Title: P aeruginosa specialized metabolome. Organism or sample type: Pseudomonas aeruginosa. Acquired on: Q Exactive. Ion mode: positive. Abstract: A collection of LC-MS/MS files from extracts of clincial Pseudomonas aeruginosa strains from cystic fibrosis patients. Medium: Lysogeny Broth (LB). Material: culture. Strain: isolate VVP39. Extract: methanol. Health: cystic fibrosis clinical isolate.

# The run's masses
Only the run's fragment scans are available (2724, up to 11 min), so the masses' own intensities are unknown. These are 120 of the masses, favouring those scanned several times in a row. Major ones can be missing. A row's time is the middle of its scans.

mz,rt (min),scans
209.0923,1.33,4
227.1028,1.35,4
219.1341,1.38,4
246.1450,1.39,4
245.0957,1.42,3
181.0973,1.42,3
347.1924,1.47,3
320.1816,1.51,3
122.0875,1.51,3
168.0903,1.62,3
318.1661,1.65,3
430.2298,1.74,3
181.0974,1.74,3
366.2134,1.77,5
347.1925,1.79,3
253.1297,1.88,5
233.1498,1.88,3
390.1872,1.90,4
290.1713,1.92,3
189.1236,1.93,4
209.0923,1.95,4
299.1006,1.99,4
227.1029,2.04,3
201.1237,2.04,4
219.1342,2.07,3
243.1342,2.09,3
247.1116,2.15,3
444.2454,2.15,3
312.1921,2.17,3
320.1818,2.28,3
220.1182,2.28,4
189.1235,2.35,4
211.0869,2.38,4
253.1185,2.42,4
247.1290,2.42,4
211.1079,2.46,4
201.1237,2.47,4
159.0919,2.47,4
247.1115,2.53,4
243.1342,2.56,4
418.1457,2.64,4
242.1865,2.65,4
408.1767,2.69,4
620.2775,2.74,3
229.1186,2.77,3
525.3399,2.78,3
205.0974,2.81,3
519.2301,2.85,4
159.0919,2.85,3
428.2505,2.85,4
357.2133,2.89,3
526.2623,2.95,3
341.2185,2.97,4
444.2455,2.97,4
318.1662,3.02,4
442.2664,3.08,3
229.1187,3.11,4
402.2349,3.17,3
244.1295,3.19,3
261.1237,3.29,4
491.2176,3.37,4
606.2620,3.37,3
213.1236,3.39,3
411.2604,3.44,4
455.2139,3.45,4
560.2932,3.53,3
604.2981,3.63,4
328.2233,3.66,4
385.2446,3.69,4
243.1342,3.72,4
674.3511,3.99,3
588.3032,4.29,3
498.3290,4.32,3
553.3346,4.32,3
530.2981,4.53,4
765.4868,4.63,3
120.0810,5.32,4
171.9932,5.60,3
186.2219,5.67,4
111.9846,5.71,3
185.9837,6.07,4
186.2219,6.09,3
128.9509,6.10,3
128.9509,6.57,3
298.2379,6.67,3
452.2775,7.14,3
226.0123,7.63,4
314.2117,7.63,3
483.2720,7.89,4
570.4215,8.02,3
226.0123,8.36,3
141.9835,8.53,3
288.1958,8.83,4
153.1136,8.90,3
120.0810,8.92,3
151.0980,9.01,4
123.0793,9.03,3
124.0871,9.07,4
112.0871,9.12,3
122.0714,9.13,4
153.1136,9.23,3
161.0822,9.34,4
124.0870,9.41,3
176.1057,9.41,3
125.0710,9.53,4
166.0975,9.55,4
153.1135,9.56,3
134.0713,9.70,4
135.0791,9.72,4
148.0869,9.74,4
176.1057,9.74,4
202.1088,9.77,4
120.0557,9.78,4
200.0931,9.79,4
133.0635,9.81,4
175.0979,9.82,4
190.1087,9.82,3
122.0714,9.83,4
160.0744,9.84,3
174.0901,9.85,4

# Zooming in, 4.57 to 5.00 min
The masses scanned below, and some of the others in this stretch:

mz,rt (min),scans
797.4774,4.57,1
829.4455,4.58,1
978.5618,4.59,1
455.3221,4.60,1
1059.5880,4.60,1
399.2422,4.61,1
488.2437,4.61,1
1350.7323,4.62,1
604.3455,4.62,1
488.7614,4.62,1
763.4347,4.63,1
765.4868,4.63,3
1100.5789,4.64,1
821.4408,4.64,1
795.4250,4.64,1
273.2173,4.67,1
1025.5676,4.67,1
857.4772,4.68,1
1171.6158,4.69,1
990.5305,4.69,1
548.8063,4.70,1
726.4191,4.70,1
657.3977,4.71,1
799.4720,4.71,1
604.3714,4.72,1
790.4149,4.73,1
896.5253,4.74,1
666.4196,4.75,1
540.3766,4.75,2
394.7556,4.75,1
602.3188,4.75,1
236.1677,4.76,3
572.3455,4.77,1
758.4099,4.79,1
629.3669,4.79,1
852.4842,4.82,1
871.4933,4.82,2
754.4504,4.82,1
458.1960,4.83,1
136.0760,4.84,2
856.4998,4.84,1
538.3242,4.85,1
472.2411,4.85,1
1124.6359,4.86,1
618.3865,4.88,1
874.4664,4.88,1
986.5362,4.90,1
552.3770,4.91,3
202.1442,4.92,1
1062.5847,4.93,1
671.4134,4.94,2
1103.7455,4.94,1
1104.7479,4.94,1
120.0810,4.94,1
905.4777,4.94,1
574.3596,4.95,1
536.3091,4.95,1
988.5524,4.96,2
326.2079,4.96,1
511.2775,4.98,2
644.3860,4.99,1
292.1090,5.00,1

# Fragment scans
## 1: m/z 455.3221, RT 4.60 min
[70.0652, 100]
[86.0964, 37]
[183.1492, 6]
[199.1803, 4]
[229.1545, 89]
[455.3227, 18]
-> Fragments: 229.1545 C11H21N2O3+, 86.0964 C5H12N+, 70.0652 C4H8N+. The ion is C23H43N4O5+. Likely class: Polypeptides.

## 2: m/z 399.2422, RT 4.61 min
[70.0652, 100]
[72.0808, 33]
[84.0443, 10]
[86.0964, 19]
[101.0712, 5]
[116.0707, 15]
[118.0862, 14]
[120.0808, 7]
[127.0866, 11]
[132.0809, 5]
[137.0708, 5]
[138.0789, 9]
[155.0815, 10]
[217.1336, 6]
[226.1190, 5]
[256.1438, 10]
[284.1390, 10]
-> By mass alone: 118.0862 C5H12NO2+, 116.0707 C5H10NO2+, 86.0964 C5H12N+, 72.0808 C4H10N+, 70.0652 C4H8N+. Tentative formulas, best first: C19H35N4O3S+, score 0.10.

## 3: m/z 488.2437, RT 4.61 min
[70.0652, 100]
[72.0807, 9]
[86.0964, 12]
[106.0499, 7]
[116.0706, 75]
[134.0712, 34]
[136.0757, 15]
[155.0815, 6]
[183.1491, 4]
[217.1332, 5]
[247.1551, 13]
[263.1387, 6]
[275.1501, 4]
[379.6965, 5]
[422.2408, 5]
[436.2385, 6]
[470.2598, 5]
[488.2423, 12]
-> By mass alone: 136.0757 C8H10NO+, 134.0712 C7H8N3+, 116.0706 C5H10NO2+, 86.0964 C5H12N+, 70.0652 C4H8N+.

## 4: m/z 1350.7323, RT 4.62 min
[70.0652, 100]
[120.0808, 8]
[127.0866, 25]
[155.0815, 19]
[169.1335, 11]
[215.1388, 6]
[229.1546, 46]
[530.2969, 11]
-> By mass alone: 169.1335 C9H17N2O+, 155.0815 C7H11N2O2+, 127.0866 C6H11N2O+, 120.0808 C8H10N+, 70.0652 C4H8N+.

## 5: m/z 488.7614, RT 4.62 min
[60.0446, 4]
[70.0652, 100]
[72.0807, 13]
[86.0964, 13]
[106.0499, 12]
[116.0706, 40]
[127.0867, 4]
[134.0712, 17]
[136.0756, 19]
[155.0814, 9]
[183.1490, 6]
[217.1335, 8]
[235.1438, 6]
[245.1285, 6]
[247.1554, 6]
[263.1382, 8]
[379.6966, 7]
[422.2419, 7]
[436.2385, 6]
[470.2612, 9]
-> By mass alone: 136.0756 C8H10NO+, 134.0712 C7H8N3+, 116.0706 C5H10NO2+, 72.0807 C4H10N+, 70.0652 C4H8N+.

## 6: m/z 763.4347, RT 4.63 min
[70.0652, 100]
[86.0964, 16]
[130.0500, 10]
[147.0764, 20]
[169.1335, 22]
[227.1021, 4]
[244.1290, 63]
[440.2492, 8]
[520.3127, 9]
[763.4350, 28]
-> Peaks explained: 244.1290 C10H18N3O4+, 169.1335 C9H17N2O+, 147.0764 C5H11N2O3+, 130.0500 C5H8NO3+, 86.0964 C5H12N+, 70.0652 C4H8N+. C36H59N8O10+; most likely C36H58N8O10 as [M+H]+. No structure assigned. Likely class: Polypeptides.

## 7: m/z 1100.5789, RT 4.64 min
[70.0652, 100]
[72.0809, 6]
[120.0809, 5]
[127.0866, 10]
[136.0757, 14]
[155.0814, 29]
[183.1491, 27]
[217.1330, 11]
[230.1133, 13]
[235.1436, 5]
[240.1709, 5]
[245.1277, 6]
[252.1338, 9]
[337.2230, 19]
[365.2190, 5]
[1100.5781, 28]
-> Assigned product ions: 230.1133 C9H16N3O4+, 217.1330 C13H17N2O+, 183.1491 C10H19N2O+, 155.0814 C7H11N2O2+, 136.0757 C8H10NO+, 70.0652 C4H8N+. [M+H]+ of C55H77N11O13; a weak lead is CCC(C)C(NC(=O)C1CCCN1C(=O)CNC(=O)C1CCCN1C(=O)C(Cc1ccccc1)NC(=O)C1CCCN1C(=O)C(Cc1ccc(O)cc1)NC(=O)C(N)C(C)C)C(=O)N1CCCC1C(=O)NC(CC(N)=O)C(=O)O or something close to it. Likely class: Carboxylic acids and derivatives.

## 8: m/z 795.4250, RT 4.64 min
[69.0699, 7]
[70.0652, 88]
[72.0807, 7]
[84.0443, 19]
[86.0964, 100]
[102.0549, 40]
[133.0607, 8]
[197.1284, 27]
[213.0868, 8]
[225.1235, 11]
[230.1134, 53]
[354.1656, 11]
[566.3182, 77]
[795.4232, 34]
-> Fragments: 86.0964 C5H12N+, 70.0652 C4H8N+. C36H59N8O12+; most likely C36H58N8O12 as [M+H]+. No structure assigned.

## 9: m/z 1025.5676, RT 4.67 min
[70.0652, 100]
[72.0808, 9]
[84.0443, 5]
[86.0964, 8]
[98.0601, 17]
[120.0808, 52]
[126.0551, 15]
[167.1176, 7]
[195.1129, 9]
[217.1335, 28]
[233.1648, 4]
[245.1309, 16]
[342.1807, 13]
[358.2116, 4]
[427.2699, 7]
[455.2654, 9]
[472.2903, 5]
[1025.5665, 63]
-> Peaks explained: 342.1807 C19H24N3O3+, 217.1335 C13H17N2O+, 126.0551 C6H8NO2+, 120.0808 C8H10N+, 98.0601 C5H8NO+, 70.0652 C4H8N+. C50H77N10O13+; most likely C50H76N10O13 as [M+H]+. No structure assigned.

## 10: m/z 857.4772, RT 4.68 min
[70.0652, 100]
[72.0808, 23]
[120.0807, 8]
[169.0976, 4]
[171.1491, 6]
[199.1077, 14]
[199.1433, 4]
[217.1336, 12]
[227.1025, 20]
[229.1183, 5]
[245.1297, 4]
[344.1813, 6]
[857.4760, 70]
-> Fragments: 227.1025 C10H15N2O4+, 72.0808 C4H10N+, 70.0652 C4H8N+. The ion is C42H65N8O11+. Likely class: Carboxylic acids and derivatives.

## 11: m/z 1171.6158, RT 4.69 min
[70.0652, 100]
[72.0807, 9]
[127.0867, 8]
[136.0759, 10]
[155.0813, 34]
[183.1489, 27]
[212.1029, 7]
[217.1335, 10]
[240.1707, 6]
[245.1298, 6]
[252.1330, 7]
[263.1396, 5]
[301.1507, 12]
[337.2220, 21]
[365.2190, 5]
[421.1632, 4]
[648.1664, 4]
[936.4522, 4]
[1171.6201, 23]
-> By mass alone: 155.0813 C7H11N2O2+, 136.0759 C8H10NO+, 127.0867 C6H11N2O+, 72.0807 C4H10N+, 70.0652 C4H8N+.

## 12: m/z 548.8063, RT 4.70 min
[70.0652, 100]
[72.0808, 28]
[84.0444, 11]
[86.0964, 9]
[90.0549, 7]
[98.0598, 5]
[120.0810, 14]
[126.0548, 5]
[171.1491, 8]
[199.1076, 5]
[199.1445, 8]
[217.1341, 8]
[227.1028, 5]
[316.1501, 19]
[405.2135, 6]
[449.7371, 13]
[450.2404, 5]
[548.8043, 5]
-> By mass alone: 120.0810 C8H10N+, 86.0964 C5H12N+, 84.0444 C4H6NO+, 72.0808 C4H10N+, 70.0652 C4H8N+.

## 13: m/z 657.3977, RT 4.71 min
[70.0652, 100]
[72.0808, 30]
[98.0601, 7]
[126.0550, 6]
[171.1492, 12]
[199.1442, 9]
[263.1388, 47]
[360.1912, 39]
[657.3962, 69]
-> Peaks explained: 360.1912 C19H26N3O4+, 263.1388 C14H19N2O3+, 199.1442 C10H19N2O2+, 171.1492 C9H19N2O+, 72.0808 C4H10N+, 70.0652 C4H8N+. [M+H]+ of C34H52N6O7; a weak lead is CC(C)C(N)C(=O)NC(C(=O)NC(C(=O)N1CCCC1C(=O)N1CCCC1C(=O)NC(Cc1ccccc1)C(=O)O)C(C)C)C(C)C or something close to it. Likely class: Polypeptides.

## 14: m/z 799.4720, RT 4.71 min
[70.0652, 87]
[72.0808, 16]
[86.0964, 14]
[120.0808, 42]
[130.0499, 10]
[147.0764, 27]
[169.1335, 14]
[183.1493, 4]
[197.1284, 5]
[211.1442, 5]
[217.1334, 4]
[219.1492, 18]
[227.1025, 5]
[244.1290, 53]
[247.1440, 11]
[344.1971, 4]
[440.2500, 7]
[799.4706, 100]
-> C40H63N8O9+; most likely C40H62N8O9 as [M+H]+. No structure assigned.

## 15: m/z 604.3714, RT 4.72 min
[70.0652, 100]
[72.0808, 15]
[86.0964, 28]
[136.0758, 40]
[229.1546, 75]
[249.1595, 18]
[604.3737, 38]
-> Assigned product ions: 249.1595 C14H21N2O2+, 229.1546 C11H21N2O3+, 136.0758 C8H10NO+, 86.0964 C5H12N+, 72.0808 C4H10N+, 70.0652 C4H8N+. [M+H]+ of C31H49N5O7; a weak lead is CCC(C)C(NC(=O)C(N)Cc1ccc(O)cc1)C(=O)NC(C(=O)N1CCCC1C(=O)NC(CC(C)C)C(=O)O)C(C)C or something close to it. Likely class: Polypeptides.
Structure candidates for C31H49N5O7 [M+H]+, most likely first: CCC(C)C(NC(=O)C(N)Cc1ccc(O)cc1)C(=O)NC(C(=O)N1CCCC1C(=O)NC(CC(C)C)C(=O)O)C(C)C (0.10); other (0.90)

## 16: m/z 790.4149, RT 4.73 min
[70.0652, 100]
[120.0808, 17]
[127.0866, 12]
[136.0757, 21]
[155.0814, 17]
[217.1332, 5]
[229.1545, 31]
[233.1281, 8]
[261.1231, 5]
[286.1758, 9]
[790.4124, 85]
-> Assigned product ions: 229.1545 C11H21N2O3+, 70.0652 C4H8N+. [M+H]+ of C41H55N7O9; a weak lead is CCC(C)C(NC(=O)C1CCCN1C(=O)CNC(=O)C1CCCN1C(=O)C(Cc1ccccc1)NC(=O)C1CCCN1C(=O)C(N)Cc1ccc(O)cc1)C(=O)O or something close to it.

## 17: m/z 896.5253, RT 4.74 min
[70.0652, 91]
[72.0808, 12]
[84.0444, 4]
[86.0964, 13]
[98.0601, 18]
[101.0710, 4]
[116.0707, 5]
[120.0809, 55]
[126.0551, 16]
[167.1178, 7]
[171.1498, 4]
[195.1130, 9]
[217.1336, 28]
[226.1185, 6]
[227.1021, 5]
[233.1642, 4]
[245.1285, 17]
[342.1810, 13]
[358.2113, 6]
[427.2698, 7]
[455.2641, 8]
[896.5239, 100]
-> Assigned ions: 217.1336 C13H17N2O+, 120.0809 C8H10N+, 98.0601 C5H8NO+, 70.0652 C4H8N+. C45H70N9O10+; most likely C45H69N9O10 as [M+H]+. No structure assigned. Likely class: Carboxylic acids and derivatives.

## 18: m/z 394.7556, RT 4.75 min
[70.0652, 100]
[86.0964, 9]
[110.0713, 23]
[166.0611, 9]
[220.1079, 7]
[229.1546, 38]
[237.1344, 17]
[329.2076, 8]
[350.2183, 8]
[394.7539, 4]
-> By mass alone: 110.0713 C5H8N3+, 86.0964 C5H12N+, 70.0652 C4H8N+.

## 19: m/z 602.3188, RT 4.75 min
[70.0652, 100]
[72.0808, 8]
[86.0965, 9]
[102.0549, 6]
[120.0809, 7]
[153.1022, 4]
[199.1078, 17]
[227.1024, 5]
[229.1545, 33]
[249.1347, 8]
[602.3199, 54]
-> By mass alone: 120.0809 C8H10N+, 102.0549 C4H8NO2+, 86.0965 C5H12N+, 72.0808 C4H10N+, 70.0652 C4H8N+.

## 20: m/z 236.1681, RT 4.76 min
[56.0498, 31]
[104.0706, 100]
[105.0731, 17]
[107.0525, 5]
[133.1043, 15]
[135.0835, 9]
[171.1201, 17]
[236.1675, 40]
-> Peaks explained: 171.1201 C10H19S+, 133.1043 C7H17S+, 104.0706 C4H10NO2+, 56.0498 C3H6N+. Formula only (level 4): C11H25NO2S, [M+H]+.

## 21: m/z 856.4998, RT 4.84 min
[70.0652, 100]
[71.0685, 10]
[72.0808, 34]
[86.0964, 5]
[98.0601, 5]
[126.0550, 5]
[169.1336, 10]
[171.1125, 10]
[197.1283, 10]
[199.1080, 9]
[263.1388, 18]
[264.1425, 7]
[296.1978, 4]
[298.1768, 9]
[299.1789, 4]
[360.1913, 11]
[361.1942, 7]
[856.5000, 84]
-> Ion formula probably C43H67N8O10+. What was isolated is the M+1 isotope of that ion.

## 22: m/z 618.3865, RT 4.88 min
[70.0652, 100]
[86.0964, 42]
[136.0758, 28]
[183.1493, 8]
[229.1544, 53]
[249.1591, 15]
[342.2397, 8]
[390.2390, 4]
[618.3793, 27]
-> C32H52N5O7+; most likely C32H51N5O7 as [M+H]+. No structure assigned. Likely class: Polypeptides.

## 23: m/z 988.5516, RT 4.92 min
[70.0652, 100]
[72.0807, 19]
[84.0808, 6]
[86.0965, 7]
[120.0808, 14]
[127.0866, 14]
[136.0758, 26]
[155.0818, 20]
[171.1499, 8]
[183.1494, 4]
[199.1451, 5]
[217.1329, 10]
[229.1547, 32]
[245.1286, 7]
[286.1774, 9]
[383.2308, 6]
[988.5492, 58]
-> Peaks explained: 229.1547 C11H21N2O3+, 155.0818 C7H11N2O2+, 136.0758 C8H10NO+, 120.0808 C8H10N+, 72.0807 C4H10N+, 70.0652 C4H8N+. The ion is C51H74N9O11+. Likely class: Carboxylic acids and derivatives.

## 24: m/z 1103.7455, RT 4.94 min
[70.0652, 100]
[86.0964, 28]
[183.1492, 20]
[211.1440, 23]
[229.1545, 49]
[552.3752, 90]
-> Fragment formulas: 229.1545 C11H21N2O3+, 211.1440 C11H19N2O2+, 183.1492 C10H19N2O+, 86.0964 C5H12N+, 70.0652 C4H8N+. The ion is C56H99N10O12+.

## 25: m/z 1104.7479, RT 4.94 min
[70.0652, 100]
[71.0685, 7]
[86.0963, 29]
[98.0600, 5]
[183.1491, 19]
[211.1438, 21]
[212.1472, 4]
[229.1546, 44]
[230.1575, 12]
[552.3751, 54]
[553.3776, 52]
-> The ion is C56H99N10O12+. What was isolated is the M+1 isotope of that ion.

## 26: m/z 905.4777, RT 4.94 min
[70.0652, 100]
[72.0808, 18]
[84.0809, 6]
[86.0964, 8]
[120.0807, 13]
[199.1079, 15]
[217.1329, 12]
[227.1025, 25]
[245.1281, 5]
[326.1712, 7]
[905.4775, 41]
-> Peaks explained: 227.1025 C10H15N2O4+, 70.0652 C4H8N+. The ion is C46H65N8O11+.

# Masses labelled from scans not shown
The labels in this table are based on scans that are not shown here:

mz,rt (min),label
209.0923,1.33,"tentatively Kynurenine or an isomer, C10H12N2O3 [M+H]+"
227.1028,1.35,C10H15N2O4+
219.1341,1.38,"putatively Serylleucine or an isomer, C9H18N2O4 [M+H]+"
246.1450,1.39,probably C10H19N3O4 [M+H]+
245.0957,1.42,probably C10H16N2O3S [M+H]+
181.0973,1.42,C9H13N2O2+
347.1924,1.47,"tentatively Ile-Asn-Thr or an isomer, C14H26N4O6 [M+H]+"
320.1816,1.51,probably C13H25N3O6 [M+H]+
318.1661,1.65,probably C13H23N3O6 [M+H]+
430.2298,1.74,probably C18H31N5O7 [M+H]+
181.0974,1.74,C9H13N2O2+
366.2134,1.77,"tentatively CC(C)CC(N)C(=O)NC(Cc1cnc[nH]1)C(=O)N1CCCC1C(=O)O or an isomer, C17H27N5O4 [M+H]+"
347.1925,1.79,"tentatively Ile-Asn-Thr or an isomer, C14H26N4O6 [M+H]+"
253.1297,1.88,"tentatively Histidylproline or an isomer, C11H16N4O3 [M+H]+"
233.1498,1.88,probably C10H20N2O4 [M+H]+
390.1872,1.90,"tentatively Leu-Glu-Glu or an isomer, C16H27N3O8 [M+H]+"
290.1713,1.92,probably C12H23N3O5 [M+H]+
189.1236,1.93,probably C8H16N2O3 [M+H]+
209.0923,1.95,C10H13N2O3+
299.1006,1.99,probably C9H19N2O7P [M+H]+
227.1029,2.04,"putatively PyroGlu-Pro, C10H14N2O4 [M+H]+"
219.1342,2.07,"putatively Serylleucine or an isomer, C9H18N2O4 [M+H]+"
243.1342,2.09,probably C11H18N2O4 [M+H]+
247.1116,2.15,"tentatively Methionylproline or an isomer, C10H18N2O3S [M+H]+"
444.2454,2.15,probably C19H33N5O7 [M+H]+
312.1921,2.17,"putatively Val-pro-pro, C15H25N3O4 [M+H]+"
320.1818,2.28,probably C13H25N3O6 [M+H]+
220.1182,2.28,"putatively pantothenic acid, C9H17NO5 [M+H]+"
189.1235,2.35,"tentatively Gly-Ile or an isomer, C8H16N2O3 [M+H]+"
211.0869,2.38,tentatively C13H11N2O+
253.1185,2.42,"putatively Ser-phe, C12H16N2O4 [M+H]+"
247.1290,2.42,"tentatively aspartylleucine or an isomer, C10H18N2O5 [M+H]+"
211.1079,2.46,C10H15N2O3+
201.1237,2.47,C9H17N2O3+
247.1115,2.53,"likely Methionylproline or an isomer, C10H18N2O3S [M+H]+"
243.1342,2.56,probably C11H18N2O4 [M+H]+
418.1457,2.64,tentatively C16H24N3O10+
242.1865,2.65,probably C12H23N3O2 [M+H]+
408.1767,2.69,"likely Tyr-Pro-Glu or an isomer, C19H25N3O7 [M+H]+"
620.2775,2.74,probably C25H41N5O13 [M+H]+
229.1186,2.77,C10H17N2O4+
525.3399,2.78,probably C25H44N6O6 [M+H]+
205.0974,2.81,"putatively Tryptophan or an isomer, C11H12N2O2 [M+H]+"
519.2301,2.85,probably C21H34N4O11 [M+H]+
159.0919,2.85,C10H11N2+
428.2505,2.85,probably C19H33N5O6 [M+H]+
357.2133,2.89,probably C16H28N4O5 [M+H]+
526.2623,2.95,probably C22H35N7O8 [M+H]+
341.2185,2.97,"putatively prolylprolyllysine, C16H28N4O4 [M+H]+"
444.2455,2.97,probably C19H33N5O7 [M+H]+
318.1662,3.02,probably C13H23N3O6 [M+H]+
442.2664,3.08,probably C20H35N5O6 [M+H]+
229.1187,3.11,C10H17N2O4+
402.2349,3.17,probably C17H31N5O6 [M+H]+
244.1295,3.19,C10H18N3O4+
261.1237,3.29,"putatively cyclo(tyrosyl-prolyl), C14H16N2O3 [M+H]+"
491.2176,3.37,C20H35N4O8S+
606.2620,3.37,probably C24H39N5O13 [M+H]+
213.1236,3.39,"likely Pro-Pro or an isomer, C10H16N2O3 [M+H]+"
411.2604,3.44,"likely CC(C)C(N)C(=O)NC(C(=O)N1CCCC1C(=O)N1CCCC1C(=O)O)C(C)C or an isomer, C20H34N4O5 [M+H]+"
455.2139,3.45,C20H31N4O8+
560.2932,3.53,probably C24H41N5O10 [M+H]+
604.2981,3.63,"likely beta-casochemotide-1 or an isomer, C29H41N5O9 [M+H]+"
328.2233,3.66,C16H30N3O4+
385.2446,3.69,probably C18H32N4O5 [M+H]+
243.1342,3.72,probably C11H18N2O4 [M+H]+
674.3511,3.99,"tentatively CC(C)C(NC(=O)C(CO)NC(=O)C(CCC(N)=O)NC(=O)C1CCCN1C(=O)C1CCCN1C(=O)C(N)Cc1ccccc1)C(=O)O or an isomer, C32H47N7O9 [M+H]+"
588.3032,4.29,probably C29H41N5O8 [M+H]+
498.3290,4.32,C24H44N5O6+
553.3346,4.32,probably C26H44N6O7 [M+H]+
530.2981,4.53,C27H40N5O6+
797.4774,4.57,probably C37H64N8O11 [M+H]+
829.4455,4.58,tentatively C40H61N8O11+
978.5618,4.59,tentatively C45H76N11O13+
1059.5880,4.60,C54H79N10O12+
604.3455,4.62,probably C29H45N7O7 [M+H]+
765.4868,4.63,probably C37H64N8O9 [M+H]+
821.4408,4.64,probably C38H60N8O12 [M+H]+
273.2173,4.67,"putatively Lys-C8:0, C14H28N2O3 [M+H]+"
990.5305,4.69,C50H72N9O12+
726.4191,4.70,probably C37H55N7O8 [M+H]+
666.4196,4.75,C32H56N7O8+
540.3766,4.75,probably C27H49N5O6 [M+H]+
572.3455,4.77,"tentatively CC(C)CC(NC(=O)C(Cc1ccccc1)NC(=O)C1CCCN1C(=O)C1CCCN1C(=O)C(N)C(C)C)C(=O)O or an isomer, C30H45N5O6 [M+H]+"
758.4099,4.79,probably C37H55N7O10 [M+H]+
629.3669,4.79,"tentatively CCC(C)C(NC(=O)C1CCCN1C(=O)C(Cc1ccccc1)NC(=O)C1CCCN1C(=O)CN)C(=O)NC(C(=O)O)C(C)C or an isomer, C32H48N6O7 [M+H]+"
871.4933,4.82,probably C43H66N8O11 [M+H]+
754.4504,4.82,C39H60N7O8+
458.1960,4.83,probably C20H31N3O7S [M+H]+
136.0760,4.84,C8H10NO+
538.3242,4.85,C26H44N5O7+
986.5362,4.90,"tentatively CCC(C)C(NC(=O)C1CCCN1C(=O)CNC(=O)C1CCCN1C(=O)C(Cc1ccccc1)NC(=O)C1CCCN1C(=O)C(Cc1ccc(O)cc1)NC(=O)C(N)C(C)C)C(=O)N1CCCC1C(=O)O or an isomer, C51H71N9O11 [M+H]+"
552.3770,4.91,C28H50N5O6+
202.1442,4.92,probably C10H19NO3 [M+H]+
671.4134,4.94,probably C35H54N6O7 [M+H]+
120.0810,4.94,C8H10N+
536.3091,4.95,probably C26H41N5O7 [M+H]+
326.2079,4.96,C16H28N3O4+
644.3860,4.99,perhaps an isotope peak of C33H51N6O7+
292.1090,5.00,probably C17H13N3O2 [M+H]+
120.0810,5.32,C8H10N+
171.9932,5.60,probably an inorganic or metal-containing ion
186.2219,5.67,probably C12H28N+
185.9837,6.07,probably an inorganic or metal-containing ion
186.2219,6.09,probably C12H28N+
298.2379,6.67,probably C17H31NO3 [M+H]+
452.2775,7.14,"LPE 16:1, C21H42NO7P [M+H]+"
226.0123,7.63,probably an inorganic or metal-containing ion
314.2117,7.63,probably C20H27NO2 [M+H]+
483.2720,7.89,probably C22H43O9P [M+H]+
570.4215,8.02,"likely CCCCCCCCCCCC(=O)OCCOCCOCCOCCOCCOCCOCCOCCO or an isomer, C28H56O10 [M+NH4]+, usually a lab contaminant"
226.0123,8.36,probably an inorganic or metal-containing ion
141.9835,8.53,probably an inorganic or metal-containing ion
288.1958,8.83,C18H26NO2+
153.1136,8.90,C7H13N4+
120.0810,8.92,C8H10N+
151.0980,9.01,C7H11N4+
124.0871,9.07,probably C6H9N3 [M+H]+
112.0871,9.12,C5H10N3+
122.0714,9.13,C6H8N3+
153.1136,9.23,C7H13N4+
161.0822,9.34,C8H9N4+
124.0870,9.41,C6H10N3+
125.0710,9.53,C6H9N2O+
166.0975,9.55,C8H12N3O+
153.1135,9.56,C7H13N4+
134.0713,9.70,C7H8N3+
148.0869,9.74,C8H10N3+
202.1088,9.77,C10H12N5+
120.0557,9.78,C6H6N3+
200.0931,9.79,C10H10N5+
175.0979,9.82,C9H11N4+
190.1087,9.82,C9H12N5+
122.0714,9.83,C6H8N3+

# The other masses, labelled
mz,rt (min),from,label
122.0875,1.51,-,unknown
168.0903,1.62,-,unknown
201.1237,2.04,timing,probably [M+H-H2O]+ of the molecule that gives 219.1342 (putatively Serylleucine or an isomer)
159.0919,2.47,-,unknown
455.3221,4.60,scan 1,C23H43N4O5+
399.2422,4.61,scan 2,unknown
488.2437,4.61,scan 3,unknown
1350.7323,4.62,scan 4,unknown
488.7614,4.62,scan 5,unknown
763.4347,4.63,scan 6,probably C36H58N8O10 [M+H]+
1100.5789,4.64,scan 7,"tentatively CCC(C)C(NC(=O)C1CCCN1C(=O)CNC(=O)C1CCCN1C(=O)C(Cc1ccccc1)NC(=O)C1CCCN1C(=O)C(Cc1ccc(O)cc1)NC(=O)C(N)C(C)C)C(=O)N1CCCC1C(=O)NC(CC(N)=O)C(=O)O or an isomer, C55H77N11O13 [M+H]+"
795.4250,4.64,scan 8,probably C36H58N8O12 [M+H]+
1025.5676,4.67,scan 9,probably C50H76N10O13 [M+H]+
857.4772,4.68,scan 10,C42H65N8O11+
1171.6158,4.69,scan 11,unknown
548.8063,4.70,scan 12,unknown
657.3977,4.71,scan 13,"tentatively CC(C)C(N)C(=O)NC(C(=O)NC(C(=O)N1CCCC1C(=O)N1CCCC1C(=O)NC(Cc1ccccc1)C(=O)O)C(C)C)C(C)C or an isomer, C34H52N6O7 [M+H]+"
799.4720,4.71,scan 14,probably C40H62N8O9 [M+H]+
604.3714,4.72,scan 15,"tentatively CCC(C)C(NC(=O)C(N)Cc1ccc(O)cc1)C(=O)NC(C(=O)N1CCCC1C(=O)NC(CC(C)C)C(=O)O)C(C)C or an isomer, C31H49N5O7 [M+H]+"
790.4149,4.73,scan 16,"tentatively CCC(C)C(NC(=O)C1CCCN1C(=O)CNC(=O)C1CCCN1C(=O)C(Cc1ccccc1)NC(=O)C1CCCN1C(=O)C(N)Cc1ccc(O)cc1)C(=O)O or an isomer, C41H55N7O9 [M+H]+"
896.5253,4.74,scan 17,probably C45H69N9O10 [M+H]+
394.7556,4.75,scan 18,unknown
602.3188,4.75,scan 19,unknown
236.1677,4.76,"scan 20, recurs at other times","probably C11H25NO2S [M+H]+ (perhaps background, or a peak's tail)"
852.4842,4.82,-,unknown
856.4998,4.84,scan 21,perhaps an isotope peak of C43H67N8O10+
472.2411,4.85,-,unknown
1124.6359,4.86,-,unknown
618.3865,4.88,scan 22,probably C32H51N5O7 [M+H]+
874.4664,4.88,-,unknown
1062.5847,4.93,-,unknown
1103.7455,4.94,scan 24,C56H99N10O12+
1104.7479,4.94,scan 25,perhaps an isotope peak of C56H99N10O12+
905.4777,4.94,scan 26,C46H65N8O11+
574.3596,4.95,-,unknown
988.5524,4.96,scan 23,C51H74N9O11+
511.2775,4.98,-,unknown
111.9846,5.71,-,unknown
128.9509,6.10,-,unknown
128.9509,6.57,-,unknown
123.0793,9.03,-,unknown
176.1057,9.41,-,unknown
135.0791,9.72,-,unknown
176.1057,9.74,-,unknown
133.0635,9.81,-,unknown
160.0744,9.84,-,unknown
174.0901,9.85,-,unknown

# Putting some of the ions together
- At 2.07 min, 2 masses probably come from one molecule, putatively Serylleucine or an isomer (C9H18N2O4): 219.1342 [M+H]+ and 201.1237 [M+H-H2O]+.